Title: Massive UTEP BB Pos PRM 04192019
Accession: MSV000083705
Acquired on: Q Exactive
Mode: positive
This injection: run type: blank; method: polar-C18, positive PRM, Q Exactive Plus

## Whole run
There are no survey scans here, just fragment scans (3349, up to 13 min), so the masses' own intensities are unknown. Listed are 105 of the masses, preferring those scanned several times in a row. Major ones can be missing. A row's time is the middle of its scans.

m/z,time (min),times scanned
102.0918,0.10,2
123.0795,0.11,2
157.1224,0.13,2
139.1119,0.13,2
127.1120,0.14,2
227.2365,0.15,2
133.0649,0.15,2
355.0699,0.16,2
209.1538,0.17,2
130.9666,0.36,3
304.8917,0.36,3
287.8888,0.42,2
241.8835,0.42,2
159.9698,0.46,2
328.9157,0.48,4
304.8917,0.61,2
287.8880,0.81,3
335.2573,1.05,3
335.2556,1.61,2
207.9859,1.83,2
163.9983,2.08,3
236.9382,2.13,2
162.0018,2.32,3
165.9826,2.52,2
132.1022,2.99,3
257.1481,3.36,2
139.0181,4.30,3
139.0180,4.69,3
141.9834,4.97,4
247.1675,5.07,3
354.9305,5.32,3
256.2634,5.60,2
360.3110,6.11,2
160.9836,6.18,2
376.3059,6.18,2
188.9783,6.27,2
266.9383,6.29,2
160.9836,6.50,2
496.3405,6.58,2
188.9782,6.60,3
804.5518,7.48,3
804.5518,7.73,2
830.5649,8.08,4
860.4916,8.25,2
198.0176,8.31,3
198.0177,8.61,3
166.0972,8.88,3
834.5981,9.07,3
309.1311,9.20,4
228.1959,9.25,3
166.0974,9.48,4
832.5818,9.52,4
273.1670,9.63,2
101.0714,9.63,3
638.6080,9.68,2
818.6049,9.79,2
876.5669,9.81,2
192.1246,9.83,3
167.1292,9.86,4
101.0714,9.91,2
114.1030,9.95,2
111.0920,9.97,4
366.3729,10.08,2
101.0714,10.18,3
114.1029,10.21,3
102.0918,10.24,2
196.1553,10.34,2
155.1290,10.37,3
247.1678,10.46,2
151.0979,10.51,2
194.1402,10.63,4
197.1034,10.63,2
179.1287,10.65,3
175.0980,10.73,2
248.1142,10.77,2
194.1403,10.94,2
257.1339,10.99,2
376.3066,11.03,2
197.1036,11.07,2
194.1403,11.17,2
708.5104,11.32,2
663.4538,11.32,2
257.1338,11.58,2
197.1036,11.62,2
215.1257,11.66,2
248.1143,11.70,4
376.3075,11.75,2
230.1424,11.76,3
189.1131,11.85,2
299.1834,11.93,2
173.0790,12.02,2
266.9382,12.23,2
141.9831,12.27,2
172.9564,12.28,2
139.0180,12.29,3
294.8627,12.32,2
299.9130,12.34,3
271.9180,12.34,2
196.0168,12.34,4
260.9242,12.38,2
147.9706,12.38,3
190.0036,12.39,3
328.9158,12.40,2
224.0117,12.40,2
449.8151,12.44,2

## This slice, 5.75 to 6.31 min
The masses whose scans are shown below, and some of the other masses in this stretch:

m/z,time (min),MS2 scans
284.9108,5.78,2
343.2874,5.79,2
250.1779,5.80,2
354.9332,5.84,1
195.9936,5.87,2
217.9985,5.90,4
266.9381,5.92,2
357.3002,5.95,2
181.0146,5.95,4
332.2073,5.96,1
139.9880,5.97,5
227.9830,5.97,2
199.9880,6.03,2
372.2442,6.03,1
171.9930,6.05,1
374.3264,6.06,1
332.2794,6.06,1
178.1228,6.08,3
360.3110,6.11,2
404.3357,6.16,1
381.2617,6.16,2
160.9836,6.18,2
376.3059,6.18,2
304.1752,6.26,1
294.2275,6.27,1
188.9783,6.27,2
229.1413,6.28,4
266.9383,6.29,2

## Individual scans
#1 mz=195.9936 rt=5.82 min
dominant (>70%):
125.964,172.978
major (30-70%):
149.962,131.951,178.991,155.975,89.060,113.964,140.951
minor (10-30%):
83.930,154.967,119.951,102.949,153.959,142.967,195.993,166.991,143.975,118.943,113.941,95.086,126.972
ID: Reads as inorganic or metal-containing ion. Confidence 0.80.

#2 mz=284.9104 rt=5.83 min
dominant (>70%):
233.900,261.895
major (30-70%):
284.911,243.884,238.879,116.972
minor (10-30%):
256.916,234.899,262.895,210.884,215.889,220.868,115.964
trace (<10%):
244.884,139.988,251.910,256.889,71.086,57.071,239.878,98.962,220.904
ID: Reads as inorganic or metal-containing ion. Confidence 0.80.

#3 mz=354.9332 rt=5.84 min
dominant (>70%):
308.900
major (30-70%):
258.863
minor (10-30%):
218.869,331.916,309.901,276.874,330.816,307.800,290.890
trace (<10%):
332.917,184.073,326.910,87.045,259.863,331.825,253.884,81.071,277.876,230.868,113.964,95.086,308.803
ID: Reads as inorganic or metal-containing ion. Confidence 0.80.

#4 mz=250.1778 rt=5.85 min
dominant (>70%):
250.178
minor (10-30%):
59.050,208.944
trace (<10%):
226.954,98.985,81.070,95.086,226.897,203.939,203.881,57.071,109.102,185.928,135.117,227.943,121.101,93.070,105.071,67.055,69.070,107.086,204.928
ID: Likely formula C13H25NO2 ([M+Na]+, ion C13H25NNaO2+). Another ion of the same compound would help confirm this. Confidence 0.75.

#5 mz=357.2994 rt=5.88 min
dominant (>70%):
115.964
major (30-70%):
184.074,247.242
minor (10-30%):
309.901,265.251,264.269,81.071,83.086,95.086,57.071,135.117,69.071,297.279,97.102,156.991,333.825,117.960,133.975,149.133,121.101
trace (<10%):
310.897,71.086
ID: Mass differences fit C2H4O2 to 297.279. Small ions: 135.117 C10H15+, 95.086 C7H11+, 83.086 C6H11+, 81.071 C6H9+, 57.071 C4H9+.

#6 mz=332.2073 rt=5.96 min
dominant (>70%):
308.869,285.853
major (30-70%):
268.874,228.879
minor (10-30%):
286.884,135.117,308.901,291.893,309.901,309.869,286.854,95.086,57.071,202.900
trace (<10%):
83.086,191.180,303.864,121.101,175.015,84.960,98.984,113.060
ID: Ion formula probably C16H30NO6+. This spectrum alone may not be enough to confirm it. Some main peaks are unassigned, so the spectrum may be mixed.

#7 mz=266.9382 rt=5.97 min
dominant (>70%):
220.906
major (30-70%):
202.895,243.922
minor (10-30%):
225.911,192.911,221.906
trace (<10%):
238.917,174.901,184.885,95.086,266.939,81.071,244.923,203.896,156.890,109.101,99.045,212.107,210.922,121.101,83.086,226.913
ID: Reads as inorganic or metal-containing ion. Confidence 0.80.

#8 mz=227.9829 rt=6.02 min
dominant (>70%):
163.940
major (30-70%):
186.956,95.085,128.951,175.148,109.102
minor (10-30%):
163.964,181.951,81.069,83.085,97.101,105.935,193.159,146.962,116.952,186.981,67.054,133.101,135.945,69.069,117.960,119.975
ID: Likely iron adduct ion: FeC6H8N2O4+. Confidence 0.78.

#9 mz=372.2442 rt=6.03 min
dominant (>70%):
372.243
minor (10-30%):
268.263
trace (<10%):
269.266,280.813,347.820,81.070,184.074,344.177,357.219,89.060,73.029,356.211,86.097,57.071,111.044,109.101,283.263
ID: Small ions: 89.060 C4H9O2+, 81.070 C6H9+, 73.029 C3H5O2+.

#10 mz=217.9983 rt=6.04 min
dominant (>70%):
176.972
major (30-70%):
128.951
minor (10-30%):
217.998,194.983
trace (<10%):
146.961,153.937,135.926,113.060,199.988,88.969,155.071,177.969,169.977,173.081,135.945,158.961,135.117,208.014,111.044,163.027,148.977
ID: Reads as inorganic or metal-containing ion. Confidence 0.80.

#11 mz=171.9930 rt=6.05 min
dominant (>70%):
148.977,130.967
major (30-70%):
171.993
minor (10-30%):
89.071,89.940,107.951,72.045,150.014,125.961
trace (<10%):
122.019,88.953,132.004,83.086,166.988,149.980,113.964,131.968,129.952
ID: Reads as inorganic or metal-containing ion. Confidence 0.80.

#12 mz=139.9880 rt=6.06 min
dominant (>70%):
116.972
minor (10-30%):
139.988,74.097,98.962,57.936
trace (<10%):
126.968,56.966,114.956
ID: Reads as inorganic or metal-containing ion. A better scan would help confirm this. Confidence 0.78.

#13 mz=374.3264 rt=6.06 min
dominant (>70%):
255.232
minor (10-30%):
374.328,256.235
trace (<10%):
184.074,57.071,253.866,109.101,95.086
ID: Tentatively bis(2-hydroxyethyl)-methyl-(2-tetradecanoyloxyethyl)azanium, CCCCCCCCCCCCCC(=O)OCC[N+](C)(CCO)CCO or a related isomer (C21H44NO4, [M]+). Confidence 0.59.

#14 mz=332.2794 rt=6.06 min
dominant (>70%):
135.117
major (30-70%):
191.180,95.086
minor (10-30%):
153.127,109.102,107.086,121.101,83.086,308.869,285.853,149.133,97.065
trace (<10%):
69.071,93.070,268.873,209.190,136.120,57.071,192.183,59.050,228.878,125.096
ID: Likely formula C18H34O4 ([M+NH4]+, ion C18H38NO4+). Confidence 0.87.
Chance of each structure for C18H34O4 [M+NH4]+:
  29% CC(C)CC(C)(C#CC(C)(CC(C)C)OCCO)OCCO
  71% other

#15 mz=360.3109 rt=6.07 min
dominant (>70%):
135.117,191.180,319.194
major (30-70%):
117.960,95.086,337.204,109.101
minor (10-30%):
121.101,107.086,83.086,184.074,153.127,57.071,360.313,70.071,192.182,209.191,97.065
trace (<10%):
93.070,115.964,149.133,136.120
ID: Ion formula probably C20H42NO4+. Confidence 0.63.

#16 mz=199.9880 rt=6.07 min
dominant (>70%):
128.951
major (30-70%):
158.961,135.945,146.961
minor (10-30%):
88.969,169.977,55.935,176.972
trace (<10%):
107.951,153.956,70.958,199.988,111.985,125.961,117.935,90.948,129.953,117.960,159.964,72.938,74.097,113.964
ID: Reads as inorganic or metal-containing ion. Confidence 0.80.

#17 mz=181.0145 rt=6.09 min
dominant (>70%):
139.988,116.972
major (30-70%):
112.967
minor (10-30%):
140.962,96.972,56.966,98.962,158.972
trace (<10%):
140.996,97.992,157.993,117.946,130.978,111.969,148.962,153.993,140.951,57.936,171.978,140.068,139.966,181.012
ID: Reads as inorganic or metal-containing ion. Confidence 0.80.

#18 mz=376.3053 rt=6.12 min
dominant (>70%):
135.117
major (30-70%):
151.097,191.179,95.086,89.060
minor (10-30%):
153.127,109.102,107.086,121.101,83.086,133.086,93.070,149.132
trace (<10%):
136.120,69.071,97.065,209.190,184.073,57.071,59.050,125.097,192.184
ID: Likely formula C20H38O5 ([M+NH4]+, ion C20H42NO5+). Confidence 0.89.

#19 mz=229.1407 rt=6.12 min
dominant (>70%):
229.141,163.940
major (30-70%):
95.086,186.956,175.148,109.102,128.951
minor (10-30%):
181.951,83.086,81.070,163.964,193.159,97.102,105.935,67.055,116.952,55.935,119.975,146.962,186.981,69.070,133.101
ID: Unknown.

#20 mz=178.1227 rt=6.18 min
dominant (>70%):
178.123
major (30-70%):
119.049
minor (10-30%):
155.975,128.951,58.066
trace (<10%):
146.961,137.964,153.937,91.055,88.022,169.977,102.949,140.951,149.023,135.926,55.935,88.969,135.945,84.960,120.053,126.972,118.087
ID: Likely formula C11H16NO ([M]+, ion C11H16NO+).

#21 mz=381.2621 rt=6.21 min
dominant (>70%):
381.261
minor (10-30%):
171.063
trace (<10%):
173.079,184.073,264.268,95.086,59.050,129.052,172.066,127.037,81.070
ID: Ion formula probably C20H38NaO5+. Confidence 0.67.

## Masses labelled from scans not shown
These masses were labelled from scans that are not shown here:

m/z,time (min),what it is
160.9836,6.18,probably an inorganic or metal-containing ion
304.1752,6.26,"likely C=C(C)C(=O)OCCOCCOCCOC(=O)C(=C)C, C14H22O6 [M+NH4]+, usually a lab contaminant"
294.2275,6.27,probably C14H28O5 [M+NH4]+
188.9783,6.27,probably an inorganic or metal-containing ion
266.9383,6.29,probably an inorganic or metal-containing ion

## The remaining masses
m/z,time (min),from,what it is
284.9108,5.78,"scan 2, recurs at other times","probably an inorganic or metal-containing ion (perhaps background, or a peak's tail)"
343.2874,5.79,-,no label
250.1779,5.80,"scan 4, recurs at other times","probably C13H25NO2 [M+Na]+ (perhaps background, or a peak's tail)"
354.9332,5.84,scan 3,probably an inorganic or metal-containing ion
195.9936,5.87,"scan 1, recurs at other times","probably an inorganic or metal-containing ion (perhaps background, or a peak's tail)"
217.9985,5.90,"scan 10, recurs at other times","probably an inorganic or metal-containing ion (perhaps background, or a peak's tail)"
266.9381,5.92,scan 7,probably an inorganic or metal-containing ion
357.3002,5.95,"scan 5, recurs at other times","no label (perhaps background, or a peak's tail)"
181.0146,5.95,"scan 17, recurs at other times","probably an inorganic or metal-containing ion (perhaps background, or a peak's tail)"
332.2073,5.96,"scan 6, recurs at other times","tentatively C16H30NO6+ (the spectrum may be mixed) (perhaps background, or a peak's tail)"
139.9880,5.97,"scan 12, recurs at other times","probably an inorganic or metal-containing ion (perhaps background, or a peak's tail)"
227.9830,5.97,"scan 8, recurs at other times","probably an iron adduct ion (perhaps background, or a peak's tail)"
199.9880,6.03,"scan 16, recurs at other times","probably an inorganic or metal-containing ion (perhaps background, or a peak's tail)"
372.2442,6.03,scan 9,no label
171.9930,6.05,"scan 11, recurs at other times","probably an inorganic or metal-containing ion (perhaps background, or a peak's tail)"
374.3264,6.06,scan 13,"tentatively bis(2-hydroxyethyl)-methyl-(2-tetradecanoyloxyethyl)azanium or an isomer, C21H44NO4 [M]+, usually a lab contaminant"
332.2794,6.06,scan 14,probably C18H34O4 [M+NH4]+
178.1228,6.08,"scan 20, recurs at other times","probably C11H16NO [M]+ (perhaps background, or a peak's tail)"
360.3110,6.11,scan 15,tentatively C20H42NO4+
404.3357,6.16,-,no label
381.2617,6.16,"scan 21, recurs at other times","tentatively C20H38NaO5+ (perhaps background, or a peak's tail)"
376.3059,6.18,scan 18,probably C20H38O5 [M+NH4]+
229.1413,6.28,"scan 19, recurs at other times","no label (perhaps background, or a peak's tail)"